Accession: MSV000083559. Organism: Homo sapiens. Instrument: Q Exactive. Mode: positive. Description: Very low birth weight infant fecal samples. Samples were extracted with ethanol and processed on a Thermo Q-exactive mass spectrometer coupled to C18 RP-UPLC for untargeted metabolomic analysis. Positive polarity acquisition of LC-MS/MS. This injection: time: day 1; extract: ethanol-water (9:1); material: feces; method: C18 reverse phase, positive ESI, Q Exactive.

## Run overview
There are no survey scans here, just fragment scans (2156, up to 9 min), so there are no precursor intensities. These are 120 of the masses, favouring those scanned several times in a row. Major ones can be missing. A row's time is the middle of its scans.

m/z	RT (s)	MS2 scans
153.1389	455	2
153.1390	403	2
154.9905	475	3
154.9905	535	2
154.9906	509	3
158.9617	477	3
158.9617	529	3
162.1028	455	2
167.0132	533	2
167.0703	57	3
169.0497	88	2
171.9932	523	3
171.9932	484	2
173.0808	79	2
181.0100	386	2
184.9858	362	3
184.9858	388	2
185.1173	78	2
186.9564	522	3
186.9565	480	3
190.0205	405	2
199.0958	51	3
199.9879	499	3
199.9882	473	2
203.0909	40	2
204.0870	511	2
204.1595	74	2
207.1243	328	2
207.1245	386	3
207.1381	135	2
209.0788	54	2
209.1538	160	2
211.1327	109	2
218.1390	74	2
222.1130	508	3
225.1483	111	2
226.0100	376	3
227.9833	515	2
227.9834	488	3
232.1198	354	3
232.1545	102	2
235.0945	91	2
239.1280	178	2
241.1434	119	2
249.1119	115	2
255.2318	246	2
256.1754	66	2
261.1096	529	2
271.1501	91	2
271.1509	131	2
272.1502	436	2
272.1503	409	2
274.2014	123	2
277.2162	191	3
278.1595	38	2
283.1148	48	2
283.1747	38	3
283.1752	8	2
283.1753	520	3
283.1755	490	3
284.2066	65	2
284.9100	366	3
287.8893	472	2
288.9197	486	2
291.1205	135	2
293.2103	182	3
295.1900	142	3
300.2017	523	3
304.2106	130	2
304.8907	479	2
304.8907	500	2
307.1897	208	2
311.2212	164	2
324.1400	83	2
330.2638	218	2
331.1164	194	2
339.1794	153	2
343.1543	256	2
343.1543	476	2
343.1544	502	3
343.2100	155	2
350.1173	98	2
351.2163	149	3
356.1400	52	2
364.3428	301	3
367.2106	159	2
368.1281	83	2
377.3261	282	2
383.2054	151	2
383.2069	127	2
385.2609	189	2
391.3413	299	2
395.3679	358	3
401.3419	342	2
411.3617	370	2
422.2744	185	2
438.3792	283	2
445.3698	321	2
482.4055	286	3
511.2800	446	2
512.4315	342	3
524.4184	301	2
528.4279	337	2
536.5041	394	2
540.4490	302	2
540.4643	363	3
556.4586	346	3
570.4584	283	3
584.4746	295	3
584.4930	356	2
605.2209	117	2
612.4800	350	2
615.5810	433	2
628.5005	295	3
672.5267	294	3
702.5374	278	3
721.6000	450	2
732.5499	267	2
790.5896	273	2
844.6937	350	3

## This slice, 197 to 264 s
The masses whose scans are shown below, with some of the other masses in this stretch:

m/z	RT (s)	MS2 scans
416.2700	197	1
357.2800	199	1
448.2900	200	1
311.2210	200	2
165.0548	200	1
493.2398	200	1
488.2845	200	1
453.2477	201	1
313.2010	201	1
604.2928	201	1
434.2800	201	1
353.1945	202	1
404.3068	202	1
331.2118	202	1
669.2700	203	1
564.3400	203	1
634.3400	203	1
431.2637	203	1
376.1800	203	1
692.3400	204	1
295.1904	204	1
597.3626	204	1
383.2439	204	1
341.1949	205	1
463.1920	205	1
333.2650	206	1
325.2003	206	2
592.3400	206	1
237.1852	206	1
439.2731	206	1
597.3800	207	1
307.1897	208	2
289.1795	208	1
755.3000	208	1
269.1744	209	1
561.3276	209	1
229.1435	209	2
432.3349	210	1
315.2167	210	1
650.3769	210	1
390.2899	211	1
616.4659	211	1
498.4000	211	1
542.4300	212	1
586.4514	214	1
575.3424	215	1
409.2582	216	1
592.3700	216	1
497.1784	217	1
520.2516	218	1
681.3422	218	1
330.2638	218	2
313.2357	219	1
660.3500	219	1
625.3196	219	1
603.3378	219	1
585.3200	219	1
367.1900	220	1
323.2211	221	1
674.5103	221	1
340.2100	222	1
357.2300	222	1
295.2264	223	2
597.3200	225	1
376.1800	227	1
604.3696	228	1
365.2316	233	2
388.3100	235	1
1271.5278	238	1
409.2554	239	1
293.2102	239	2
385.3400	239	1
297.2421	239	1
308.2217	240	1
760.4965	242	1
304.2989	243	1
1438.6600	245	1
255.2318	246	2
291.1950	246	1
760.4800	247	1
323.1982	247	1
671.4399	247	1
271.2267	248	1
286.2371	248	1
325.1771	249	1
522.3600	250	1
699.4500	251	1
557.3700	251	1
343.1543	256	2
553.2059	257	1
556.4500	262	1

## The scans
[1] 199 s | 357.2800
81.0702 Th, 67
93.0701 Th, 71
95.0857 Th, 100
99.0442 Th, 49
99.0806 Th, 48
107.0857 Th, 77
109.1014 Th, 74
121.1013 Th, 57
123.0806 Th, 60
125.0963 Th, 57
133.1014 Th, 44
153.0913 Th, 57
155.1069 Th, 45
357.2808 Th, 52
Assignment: Ion formula probably C24H37O2+. Confidence 0.86.
Peak formulas, by exact mass: 81.0702 = C6H9+; 93.0701 = C7H9+; 95.0857 = C7H11+; 99.0442 = C5H7O2+; 99.0806 = C6H11O+; 107.0857 = C8H11+; 109.1014 = C8H13+; 121.1013 = C9H13+; 123.0806 = C8H11O+; 125.0963 = C8H13O+; 133.1014 = C10H13+; 153.0913 = C9H13O2+; 155.1069 = C9H15O2+; 357.2808 = precursor

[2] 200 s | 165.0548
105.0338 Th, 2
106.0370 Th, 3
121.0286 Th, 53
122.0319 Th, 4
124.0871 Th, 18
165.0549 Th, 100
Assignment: Ion formula probably C9H9O3+. Confidence 0.67.
Peak formulas, by exact mass: 105.0338 = C7H5O+ loss of C2H4O2; 121.0286 = C7H5O2+ loss of C2H4O; 165.0549 = precursor

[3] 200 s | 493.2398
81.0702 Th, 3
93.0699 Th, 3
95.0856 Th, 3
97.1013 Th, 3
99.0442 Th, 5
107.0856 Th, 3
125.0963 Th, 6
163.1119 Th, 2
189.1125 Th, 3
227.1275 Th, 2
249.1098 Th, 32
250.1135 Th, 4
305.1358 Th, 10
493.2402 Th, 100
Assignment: C24H38NaO9+; most likely C24H38O9 as [M+Na]+. No structure assigned. Confidence 0.85.
Peak formulas, by exact mass: 81.0702 = C6H9+; 93.0699 = C7H9+; 95.0856 = C7H11+; 97.1013 = C7H13+; 99.0442 = C5H7O2+; 107.0856 = C8H11+; 125.0963 = C8H13O+; 163.1119 = C11H15O+; 189.1125 = C9H17O4+; 227.1275 = C12H19O4+; 249.1098 = C12H18NaO4+; 305.1358 = C15H22NaO5+; 493.2402 = precursor

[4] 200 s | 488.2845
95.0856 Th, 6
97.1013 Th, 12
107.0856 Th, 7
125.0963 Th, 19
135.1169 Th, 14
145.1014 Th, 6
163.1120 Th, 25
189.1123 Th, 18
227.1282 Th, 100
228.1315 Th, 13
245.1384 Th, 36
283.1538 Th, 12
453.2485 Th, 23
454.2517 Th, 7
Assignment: Appears at about the same time as scan 3, and together they fit one molecule, C24H38O9, as [M+Na]+ there and [M+NH4]+ here. The ion is then C24H42NO9+.
Peak formulas, by exact mass: 95.0856 = C7H11+; 97.1013 = C7H13+; 107.0856 = C8H11+; 125.0963 = C8H13O+; 135.1169 = C10H15+; 145.1014 = C11H13+; 163.1120 = C11H15O+; 189.1123 = C9H17O4+; 227.1282 = C12H19O4+; 245.1384 = C12H21O5+; 283.1538 = C15H23O5+; 453.2485 = C24H37O8+ loss of H2O + NH3

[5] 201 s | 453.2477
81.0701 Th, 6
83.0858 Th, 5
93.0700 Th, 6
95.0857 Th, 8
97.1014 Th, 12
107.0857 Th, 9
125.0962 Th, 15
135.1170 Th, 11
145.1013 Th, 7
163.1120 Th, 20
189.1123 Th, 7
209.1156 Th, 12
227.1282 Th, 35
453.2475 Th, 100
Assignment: Comes out with scan 3, and together they fit one molecule, C24H38O9, as [M+Na]+ there and [M+H-H2O]+ here. The ion is then C24H37O8+.
Peak formulas, by exact mass: 81.0701 = C6H9+; 83.0858 = C6H11+; 93.0700 = C7H9+; 95.0857 = C7H11+; 97.1014 = C7H13+; 107.0857 = C8H11+; 125.0962 = C8H13O+; 135.1170 = C10H15+; 145.1013 = C11H13+; 163.1120 = C11H15O+; 189.1123 = C9H17O4+; 227.1282 = C12H19O4+; 453.2475 = precursor

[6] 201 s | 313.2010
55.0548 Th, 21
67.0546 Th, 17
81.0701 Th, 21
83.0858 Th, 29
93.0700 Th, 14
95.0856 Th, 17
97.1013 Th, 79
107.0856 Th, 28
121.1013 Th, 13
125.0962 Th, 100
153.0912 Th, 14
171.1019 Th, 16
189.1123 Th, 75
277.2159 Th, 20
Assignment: Ion formula probably C17H29O5+. Confidence 0.88.
Peak formulas, by exact mass: 55.0548 = C4H7+; 67.0546 = C5H7+; 81.0701 = C6H9+; 83.0858 = C6H11+; 93.0700 = C7H9+; 95.0856 = C7H11+; 97.1013 = C7H13+; 107.0856 = C8H11+; 121.1013 = C9H13+; 125.0962 = C8H13O+; 153.0912 = C9H13O2+; 171.1019 = C9H15O3+; 189.1123 = C9H17O4+

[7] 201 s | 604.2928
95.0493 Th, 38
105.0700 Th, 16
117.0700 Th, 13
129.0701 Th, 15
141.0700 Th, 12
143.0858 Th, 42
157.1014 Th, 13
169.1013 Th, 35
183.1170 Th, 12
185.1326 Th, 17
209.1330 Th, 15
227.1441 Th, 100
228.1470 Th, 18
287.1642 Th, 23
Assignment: Ion formula probably C28H46NO13+. A better scan would help confirm this. Confidence 0.68.
Peak formulas, by exact mass: 95.0493 = C6H7O+; 105.0700 = C8H9+; 117.0700 = C9H9+; 129.0701 = C10H9+; 141.0700 = C11H9+; 143.0858 = C11H11+; 157.1014 = C12H13+; 169.1013 = C13H13+; 183.1170 = C14H15+; 185.1326 = C14H17+; 209.1330 = C16H17+; 227.1441 = C16H19O+; 287.1642 = C18H23O3+

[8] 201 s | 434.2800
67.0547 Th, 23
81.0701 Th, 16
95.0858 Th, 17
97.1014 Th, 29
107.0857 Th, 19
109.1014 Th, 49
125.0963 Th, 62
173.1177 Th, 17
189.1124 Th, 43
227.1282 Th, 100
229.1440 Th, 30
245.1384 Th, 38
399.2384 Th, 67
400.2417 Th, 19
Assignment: Small ions: 109.1014 C8H13+, 107.0857 C8H11+, 97.1014 C7H13+, 95.0858 C7H11+, 81.0701 C6H9+, 67.0547 C5H7+.

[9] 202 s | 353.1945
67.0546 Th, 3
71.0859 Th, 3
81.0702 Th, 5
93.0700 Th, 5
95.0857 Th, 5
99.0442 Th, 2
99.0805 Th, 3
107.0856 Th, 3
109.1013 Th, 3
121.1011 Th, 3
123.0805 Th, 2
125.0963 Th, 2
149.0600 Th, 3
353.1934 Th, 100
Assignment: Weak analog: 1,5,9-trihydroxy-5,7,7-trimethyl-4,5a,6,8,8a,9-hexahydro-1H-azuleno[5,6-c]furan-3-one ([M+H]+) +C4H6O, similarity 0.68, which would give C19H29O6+. Formula candidates: C19H29O6+ 0.30. Small ions: 121.1011 C9H13+, 109.1013 C8H13+, 107.0856 C8H11+, 95.0857 C7H11+, 93.0700 C7H9+, 81.0702 C6H9+, 71.0859 C5H11+, 67.0546 C5H7+.

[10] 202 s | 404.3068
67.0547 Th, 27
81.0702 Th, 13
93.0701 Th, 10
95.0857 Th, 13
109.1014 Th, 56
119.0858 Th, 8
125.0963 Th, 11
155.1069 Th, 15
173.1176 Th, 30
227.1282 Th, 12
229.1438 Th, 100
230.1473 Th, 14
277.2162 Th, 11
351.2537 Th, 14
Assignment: Small ions: 119.0858 C9H11+, 109.1014 C8H13+, 95.0857 C7H11+, 93.0701 C7H9+, 81.0702 C6H9+, 67.0547 C5H7+.

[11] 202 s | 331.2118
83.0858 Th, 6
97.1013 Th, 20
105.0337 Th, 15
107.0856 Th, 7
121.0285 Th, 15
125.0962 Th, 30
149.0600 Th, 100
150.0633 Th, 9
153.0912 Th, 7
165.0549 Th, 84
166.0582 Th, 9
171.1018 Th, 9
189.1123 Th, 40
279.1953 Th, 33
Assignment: C17H31O6+; most likely C17H30O6 as [M+H]+. No structure assigned. Confidence 0.74.
Peak formulas, by exact mass: 83.0858 = C6H11+; 97.1013 = C7H13+; 105.0337 = C7H5O+; 107.0856 = C8H11+; 121.0285 = C7H5O2+; 125.0962 = C8H13O+; 149.0600 = C9H9O2+; 153.0912 = C9H13O2+; 165.0549 = C9H9O3+; 171.1018 = C9H15O3+; 189.1123 = C9H17O4+

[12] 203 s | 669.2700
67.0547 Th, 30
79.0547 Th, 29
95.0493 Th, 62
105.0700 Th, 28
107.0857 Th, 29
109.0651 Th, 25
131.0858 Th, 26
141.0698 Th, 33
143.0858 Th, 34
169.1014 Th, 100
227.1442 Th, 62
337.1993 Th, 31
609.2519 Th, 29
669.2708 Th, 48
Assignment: C30H46NaO15+; most likely C30H46O15 as [M+Na]+. No structure assigned. Another ion of the same compound would help confirm this. Confidence 0.78.
Peak formulas, by exact mass: 67.0547 = C5H7+; 79.0547 = C6H7+; 95.0493 = C6H7O+; 105.0700 = C8H9+; 107.0857 = C8H11+; 109.0651 = C7H9O+; 131.0858 = C10H11+; 141.0698 = C11H9+; 143.0858 = C11H11+; 169.1014 = C13H13+; 227.1442 = C16H19O+; 337.1993 = C17H30NaO5+; 609.2519 = C28H42NaO13+ loss of C2H4O2; 669.2708 = precursor

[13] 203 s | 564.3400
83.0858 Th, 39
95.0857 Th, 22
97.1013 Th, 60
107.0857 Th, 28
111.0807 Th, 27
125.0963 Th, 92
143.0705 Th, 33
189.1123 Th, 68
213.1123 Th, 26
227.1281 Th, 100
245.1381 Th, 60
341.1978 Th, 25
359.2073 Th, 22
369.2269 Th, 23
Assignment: C27H50NO11+; most likely C27H46O11 as [M+NH4]+. No structure assigned. Confidence 0.98.
Peak formulas, by exact mass: 83.0858 = C6H11+; 95.0857 = C7H11+; 97.1013 = C7H13+; 107.0857 = C8H11+; 111.0807 = C7H11O+; 125.0963 = C8H13O+; 143.0705 = C7H11O3+; 189.1123 = C9H17O4+; 213.1123 = C11H17O4+; 227.1281 = C12H19O4+; 245.1381 = C12H21O5+; 341.1978 = C18H29O6+; 359.2073 = C18H31O7+; 369.2269 = C20H33O6+

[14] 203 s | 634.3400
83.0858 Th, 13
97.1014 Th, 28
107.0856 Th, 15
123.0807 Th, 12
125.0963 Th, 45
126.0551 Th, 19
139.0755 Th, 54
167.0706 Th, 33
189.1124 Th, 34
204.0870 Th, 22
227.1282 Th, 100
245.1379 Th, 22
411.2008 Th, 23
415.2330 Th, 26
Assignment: Ion formula probably C30H52NO13+. Confidence 0.69.
Peak formulas, by exact mass: 83.0858 = C6H11+; 97.1014 = C7H13+; 107.0856 = C8H11+; 123.0807 = C8H11O+; 125.0963 = C8H13O+; 139.0755 = C8H11O2+; 167.0706 = C9H11O3+; 189.1124 = C9H17O4+; 204.0870 = C8H14NO5+; 227.1282 = C12H19O4+; 245.1379 = C12H21O5+; 411.2008 = C21H31O8+; 415.2330 = C21H35O8+

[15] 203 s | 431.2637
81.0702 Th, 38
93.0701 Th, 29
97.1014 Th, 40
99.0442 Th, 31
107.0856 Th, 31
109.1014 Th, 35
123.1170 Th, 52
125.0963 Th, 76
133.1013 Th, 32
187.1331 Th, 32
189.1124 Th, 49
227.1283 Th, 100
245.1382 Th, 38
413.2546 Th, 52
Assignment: Ion formula probably C22H39O8+. Another ion of the same compound would help confirm this. Confidence 0.80.
Peak formulas, by exact mass: 81.0702 = C6H9+; 93.0701 = C7H9+; 97.1014 = C7H13+; 99.0442 = C5H7O2+; 107.0856 = C8H11+; 109.1014 = C8H13+; 123.1170 = C9H15+; 125.0963 = C8H13O+; 133.1013 = C10H13+; 187.1331 = C10H19O3+; 189.1124 = C9H17O4+; 227.1283 = C12H19O4+; 245.1382 = C12H21O5+; 413.2546 = C22H37O7+ loss of H2O

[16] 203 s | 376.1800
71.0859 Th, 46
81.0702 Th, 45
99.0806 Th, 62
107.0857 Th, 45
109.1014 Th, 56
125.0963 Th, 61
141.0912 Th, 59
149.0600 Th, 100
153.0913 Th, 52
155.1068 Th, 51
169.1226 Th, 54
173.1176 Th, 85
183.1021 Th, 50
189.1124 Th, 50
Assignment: Formula candidates: C17H30NO6S+ 0.16. Small ions: 109.1014 C8H13+, 107.0857 C8H11+, 81.0702 C6H9+, 71.0859 C5H11+.

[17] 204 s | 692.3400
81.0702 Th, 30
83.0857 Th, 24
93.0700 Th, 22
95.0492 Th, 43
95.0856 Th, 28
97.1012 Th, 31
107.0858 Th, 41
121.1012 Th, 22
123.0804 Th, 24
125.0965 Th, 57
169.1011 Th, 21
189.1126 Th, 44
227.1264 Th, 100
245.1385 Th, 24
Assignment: Ion formula probably C32H52NO15+. What was isolated is the M+2 isotope of that ion. Confidence 0.51.

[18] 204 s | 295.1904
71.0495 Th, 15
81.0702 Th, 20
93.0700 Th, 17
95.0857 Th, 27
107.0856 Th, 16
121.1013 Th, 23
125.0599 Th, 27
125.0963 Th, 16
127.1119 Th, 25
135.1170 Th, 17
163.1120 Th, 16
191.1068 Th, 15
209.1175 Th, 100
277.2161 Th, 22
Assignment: C17H27O4+; most likely C17H26O4 as [M+H]+. No structure assigned. Confidence 0.86.
Peak formulas, by exact mass: 71.0495 = C4H7O+; 81.0702 = C6H9+; 93.0700 = C7H9+; 95.0857 = C7H11+; 107.0856 = C8H11+; 121.1013 = C9H13+; 125.0599 = C7H9O2+; 125.0963 = C8H13O+; 127.1119 = C8H15O+; 135.1170 = C10H15+; 163.1120 = C11H15O+; 191.1068 = C12H15O2+; 209.1175 = C12H17O3+ loss of C5H10O

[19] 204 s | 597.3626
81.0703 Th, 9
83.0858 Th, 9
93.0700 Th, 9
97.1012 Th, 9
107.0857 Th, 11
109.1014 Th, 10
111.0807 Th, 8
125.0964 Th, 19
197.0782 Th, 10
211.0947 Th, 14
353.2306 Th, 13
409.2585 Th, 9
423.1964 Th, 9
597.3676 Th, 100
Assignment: Small ions: 109.1014 C8H13+, 107.0857 C8H11+, 97.1012 C7H13+, 93.0700 C7H9+, 83.0858 C6H11+, 81.0703 C6H9+.

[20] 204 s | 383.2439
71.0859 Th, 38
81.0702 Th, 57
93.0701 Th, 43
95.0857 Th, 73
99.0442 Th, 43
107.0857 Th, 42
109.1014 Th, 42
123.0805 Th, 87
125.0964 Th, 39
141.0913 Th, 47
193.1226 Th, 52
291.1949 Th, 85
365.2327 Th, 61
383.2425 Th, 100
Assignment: Ion formula probably C21H35O6+. A better scan would help confirm this. Confidence 0.89.
Peak formulas, by exact mass: 71.0859 = C5H11+; 81.0702 = C6H9+; 93.0701 = C7H9+; 95.0857 = C7H11+; 99.0442 = C5H7O2+; 107.0857 = C8H11+; 109.1014 = C8H13+; 123.0805 = C8H11O+; 125.0964 = C8H13O+; 141.0913 = C8H13O2+; 193.1226 = C12H17O2+; 291.1949 = C18H27O3+ loss of C3H8O3; 365.2327 = C21H33O5+ loss of H2O; 383.2425 = precursor

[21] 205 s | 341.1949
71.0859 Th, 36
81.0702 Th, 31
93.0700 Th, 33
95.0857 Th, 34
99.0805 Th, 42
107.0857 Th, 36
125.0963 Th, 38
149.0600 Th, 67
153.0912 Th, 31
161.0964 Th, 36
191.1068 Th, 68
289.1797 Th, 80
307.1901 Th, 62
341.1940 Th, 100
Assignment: Ion formula probably C18H29O6+. A better scan would help confirm this. Confidence 0.86.
Peak formulas, by exact mass: 71.0859 = C5H11+; 81.0702 = C6H9+; 93.0700 = C7H9+; 95.0857 = C7H11+; 99.0805 = C6H11O+; 107.0857 = C8H11+; 125.0963 = C8H13O+; 149.0600 = C9H9O2+; 153.0912 = C9H13O2+; 161.0964 = C11H13O+; 191.1068 = C12H15O2+; 341.1940 = precursor

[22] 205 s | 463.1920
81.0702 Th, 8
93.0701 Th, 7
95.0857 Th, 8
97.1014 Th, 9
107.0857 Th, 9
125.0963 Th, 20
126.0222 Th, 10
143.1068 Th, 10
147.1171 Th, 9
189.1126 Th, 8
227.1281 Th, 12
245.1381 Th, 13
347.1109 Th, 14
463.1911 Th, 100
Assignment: Formula candidates: C19H31N2O11+ 0.50. Small ions: 147.1171 C11H15+, 107.0857 C8H11+, 97.1014 C7H13+, 95.0857 C7H11+, 93.0701 C7H9+, 81.0702 C6H9+.

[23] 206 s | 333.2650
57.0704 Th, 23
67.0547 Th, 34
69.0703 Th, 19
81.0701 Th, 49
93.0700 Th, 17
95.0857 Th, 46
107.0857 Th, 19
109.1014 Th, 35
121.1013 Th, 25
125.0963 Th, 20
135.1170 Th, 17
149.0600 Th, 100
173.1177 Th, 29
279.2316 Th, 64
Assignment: Ion formula C18H37O5+; adduct and structure open. Confidence 1.00. Likely class: Fatty Acyls.
Peak formulas, by exact mass: 57.0704 = C4H9+; 67.0547 = C5H7+; 69.0703 = C5H9+; 81.0701 = C6H9+; 93.0700 = C7H9+; 95.0857 = C7H11+; 107.0857 = C8H11+; 109.1014 = C8H13+; 121.1013 = C9H13+; 125.0963 = C8H13O+; 135.1170 = C10H15+; 173.1177 = C9H17O3+; 279.2316 = C18H31O2+ loss of 3 H2O

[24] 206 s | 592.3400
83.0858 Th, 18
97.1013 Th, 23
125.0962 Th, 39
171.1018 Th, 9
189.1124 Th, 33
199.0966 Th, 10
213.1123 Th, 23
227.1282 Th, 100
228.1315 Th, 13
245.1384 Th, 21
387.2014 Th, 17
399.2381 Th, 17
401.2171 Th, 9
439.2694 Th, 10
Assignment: Small ions: 97.1013 C7H13+, 83.0858 C6H11+.

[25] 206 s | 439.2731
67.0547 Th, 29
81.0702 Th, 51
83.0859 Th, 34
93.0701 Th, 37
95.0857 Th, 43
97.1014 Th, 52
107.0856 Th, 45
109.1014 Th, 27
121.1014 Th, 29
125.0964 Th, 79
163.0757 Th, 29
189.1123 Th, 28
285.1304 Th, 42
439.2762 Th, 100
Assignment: Formula candidates: C21H43O7S+ 0.66. The first would be C21H42O7S as [M+H]+. Under C21H43O7S+: peaks explained: 189.1123 C9H17O4+, 163.0757 C10H11O2+, 125.0964 C8H13O+, 121.1014 C9H13+, 109.1014 C8H13+, 107.0856 C8H11+, 97.1014 C7H13+, 95.0857 C7H11+, 93.0701 C7H9+, 83.0859 C6H11+, 81.0702 C6H9+, 67.0547 C5H7+.

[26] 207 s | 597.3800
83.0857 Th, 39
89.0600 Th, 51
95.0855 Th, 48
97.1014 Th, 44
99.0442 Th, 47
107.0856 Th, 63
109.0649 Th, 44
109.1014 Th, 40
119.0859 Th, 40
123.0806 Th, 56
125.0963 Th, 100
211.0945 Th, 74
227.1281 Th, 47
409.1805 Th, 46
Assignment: Small ions: 119.0859 C9H11+, 109.1014 C8H13+, 107.0856 C8H11+, 97.1014 C7H13+, 95.0855 C7H11+, 89.0600 C4H9O2+, 83.0857 C6H11+.

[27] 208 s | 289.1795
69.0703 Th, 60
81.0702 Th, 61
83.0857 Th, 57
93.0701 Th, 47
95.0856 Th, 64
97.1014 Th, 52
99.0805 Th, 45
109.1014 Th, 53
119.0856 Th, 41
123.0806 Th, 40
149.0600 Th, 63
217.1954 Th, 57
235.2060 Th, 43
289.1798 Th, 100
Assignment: Ion formula C18H25O3+; adduct and structure open. Confidence 1.00.
Peak formulas, by exact mass: 69.0703 = C5H9+; 81.0702 = C6H9+; 83.0857 = C6H11+; 93.0701 = C7H9+; 95.0856 = C7H11+; 97.1014 = C7H13+; 99.0805 = C6H11O+; 109.1014 = C8H13+; 119.0856 = C9H11+; 123.0806 = C8H11O+; 149.0600 = C9H9O2+; 217.1954 = C16H25+ loss of C2O3; 289.1798 = precursor

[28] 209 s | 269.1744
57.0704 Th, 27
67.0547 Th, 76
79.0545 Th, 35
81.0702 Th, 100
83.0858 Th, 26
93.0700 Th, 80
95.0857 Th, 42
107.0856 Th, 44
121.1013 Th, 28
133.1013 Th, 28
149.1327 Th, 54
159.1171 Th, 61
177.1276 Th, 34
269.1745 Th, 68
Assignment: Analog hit: Dodecanedioic acid | O=C(O)CCCCCCCCCCC(=O)O | [M+H-H2O]+ | delta +56.0262 | +C3H4O. Ion formula C15H25O4+. The scaffold is a hypothesis.
Peak formulas, by exact mass: 57.0704 = C4H9+; 67.0547 = C5H7+; 79.0545 = C6H7+; 81.0702 = C6H9+; 83.0858 = C6H11+; 93.0700 = C7H9+; 95.0857 = C7H11+; 107.0856 = C8H11+; 121.1013 = C9H13+; 133.1013 = C10H13+; 149.1327 = C11H17+; 159.1171 = C12H15+; 177.1276 = C12H17O+ loss of C3H8O3; 269.1745 = precursor

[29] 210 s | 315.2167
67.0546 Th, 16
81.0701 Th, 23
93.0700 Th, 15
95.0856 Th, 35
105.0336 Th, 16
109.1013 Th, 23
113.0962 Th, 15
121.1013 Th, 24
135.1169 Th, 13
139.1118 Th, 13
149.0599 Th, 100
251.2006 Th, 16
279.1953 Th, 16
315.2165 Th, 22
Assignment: C17H31O5+; most likely C17H30O5 as [M+H]+. No structure assigned. Confidence 0.82.
Peak formulas, by exact mass: 67.0546 = C5H7+; 81.0701 = C6H9+; 93.0700 = C7H9+; 95.0856 = C7H11+; 105.0336 = C7H5O+; 109.1013 = C8H13+; 113.0962 = C7H13O+; 121.1013 = C9H13+; 135.1169 = C10H15+; 139.1118 = C9H15O+; 149.0599 = C9H9O2+; 251.2006 = C16H27O2+ loss of CH2O2 + H2O; 279.1953 = C17H27O3+ loss of 2 H2O; 315.2165 = precursor

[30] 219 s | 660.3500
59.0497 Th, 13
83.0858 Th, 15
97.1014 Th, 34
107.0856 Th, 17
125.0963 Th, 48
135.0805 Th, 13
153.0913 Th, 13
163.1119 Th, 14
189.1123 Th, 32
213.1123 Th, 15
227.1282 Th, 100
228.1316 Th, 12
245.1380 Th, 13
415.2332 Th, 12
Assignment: Small ions: 107.0856 C8H11+, 97.1014 C7H13+, 83.0858 C6H11+, 59.0497 C3H7O+.

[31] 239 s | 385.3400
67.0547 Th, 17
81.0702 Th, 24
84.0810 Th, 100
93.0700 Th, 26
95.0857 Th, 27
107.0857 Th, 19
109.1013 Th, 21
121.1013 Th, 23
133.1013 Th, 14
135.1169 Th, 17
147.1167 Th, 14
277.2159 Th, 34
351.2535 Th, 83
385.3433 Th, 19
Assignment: C22H45N2O3+; most likely C22H44N2O3 as [M+H]+. No structure assigned. Confidence 0.93. Likely class: Carboxylic acids and derivatives.
Possible structures for C22H44N2O3 [M+H]+ (probability): 2-amino-6-(hexadecanoylamino)hexanoic acid, CCCCCCCCCCCCCCCC(=O)NCCCCC(N)C(=O)O 14%; something else 86%
Peak formulas, by exact mass: 67.0547 = C5H7+; 81.0702 = C6H9+; 84.0810 = C5H10N+; 93.0700 = C7H9+; 95.0857 = C7H11+; 107.0857 = C8H11+; 109.1013 = C8H13+; 121.1013 = C9H13+; 133.1013 = C10H13+; 135.1169 = C10H15+; 147.1167 = C11H15+; 385.3433 = precursor

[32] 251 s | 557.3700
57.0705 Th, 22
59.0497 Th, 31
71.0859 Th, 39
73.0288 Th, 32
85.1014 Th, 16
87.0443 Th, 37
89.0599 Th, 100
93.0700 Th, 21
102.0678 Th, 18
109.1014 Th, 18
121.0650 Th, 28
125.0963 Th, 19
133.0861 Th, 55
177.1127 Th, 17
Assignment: Ion formula probably C30H53O9+. Another ion of the same compound would help confirm this. Confidence 0.55.
Peak formulas, by exact mass: 57.0705 = C4H9+; 59.0497 = C3H7O+; 71.0859 = C5H11+; 73.0288 = C3H5O2+; 85.1014 = C6H13+; 87.0443 = C4H7O2+; 89.0599 = C4H9O2+; 93.0700 = C7H9+; 109.1014 = C8H13+; 121.0650 = C8H9O+; 125.0963 = C8H13O+; 133.0861 = C6H13O3+; 177.1127 = C8H17O4+

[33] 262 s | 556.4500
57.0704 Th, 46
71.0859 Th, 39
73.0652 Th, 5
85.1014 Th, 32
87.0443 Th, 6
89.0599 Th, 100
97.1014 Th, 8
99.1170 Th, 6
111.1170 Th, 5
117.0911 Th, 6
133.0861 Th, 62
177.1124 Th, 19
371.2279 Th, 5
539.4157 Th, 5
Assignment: Small ions: 111.1170 C8H15+, 99.1170 C7H15+, 97.1014 C7H13+, 89.0599 C4H9O2+, 87.0443 C4H7O2+, 85.1014 C6H13+, 73.0652 C4H9O+, 71.0859 C5H11+, 57.0704 C4H9+.

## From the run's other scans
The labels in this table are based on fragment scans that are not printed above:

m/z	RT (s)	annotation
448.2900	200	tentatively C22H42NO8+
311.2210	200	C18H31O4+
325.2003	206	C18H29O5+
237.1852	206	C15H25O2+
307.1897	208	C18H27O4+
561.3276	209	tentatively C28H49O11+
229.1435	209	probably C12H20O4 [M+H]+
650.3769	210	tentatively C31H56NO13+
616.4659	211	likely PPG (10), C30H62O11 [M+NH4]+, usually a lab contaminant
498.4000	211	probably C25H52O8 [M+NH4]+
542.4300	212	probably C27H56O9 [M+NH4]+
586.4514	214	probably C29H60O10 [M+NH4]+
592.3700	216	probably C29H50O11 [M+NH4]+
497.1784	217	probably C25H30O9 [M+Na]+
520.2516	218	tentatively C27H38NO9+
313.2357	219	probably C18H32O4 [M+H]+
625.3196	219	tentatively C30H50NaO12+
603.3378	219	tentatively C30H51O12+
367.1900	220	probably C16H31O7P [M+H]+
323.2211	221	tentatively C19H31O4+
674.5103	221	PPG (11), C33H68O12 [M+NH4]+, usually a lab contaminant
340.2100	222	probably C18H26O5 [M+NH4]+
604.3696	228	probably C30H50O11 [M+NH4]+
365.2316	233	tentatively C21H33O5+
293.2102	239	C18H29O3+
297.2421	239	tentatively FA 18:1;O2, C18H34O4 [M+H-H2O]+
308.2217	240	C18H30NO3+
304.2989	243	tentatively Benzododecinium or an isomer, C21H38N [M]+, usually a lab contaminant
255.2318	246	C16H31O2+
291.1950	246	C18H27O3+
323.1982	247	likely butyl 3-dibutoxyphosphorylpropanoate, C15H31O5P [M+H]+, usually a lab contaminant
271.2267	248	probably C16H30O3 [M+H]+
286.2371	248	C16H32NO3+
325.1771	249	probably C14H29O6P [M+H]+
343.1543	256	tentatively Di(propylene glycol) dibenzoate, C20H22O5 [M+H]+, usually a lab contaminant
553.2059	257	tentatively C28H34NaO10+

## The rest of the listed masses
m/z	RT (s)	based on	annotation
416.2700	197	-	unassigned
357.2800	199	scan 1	tentatively C24H37O2+
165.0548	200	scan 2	tentatively C9H9O3+
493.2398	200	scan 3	probably C24H38O9 [M+Na]+
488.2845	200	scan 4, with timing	probably [M+NH4]+ of the molecule that gives 493.2398 (C24H38O9)
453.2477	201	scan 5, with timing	probably [M+H-H2O]+ of the molecule that gives 493.2398 (C24H38O9)
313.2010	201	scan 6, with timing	probably [M+H-H2O]+ of the molecule that gives 331.2118 (C17H30O6)
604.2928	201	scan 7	tentatively C28H46NO13+
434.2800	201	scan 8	unassigned
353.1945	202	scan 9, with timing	probably [M+Na]+ of the molecule that gives 331.2118 (C17H30O6)
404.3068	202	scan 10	unassigned
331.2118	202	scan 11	probably C17H30O6 [M+H]+
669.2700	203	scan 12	probably C30H46O15 [M+Na]+
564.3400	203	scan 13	probably C27H46O11 [M+NH4]+
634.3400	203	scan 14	tentatively C30H52NO13+
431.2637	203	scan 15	tentatively C22H39O8+
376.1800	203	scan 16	unassigned
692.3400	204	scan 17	perhaps an isotope peak of C32H52NO15+
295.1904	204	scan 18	probably C17H26O4 [M+H]+
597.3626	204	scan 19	unassigned
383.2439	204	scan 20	tentatively C21H35O6+
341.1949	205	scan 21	tentatively C18H29O6+
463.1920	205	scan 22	unassigned
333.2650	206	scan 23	C18H37O5+
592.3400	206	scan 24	unassigned
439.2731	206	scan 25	unassigned
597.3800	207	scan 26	unassigned
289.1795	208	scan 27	C18H25O3+
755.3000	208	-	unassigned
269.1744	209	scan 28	C15H25O4+
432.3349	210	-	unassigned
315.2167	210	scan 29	probably C17H30O5 [M+H]+
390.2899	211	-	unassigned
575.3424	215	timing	probably [M+H]+ of the molecule that gives 592.3700 (C29H50O11)
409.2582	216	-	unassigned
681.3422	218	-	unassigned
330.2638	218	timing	probably [M+NH4]+ of the molecule that gives 313.2357 (C18H32O4)
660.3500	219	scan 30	unassigned
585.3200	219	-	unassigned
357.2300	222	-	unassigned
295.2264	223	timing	probably [M+H-H2O]+ of the molecule that gives 313.2357 (C18H32O4)
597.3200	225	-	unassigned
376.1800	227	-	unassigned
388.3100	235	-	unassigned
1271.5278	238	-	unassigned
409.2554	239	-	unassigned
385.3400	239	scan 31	probably C22H44N2O3 [M+H]+
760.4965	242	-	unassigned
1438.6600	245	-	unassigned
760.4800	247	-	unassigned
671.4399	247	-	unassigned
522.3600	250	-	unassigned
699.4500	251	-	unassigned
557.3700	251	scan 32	tentatively C30H53O9+
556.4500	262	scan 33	unassigned

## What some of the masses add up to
- At 200 s, 3 masses probably come from one molecule, C24H38O9: 493.2398 [M+Na]+, 488.2845 [M+NH4]+ and 453.2477 [M+H-H2O]+.
- At 202 s, 3 masses probably come from one molecule, C17H30O6: 331.2118 [M+H]+, 353.1945 [M+Na]+ and 313.2010 [M+H-H2O]+.
- At 216 s, 2 masses probably come from one molecule, C29H50O11: 592.3700 [M+NH4]+ and 575.3424 [M+H]+.
- At 219 s, 3 masses probably come from one molecule, C18H32O4: 313.2357 [M+H]+, 330.2638 [M+NH4]+ and 295.2264 [M+H-H2O]+.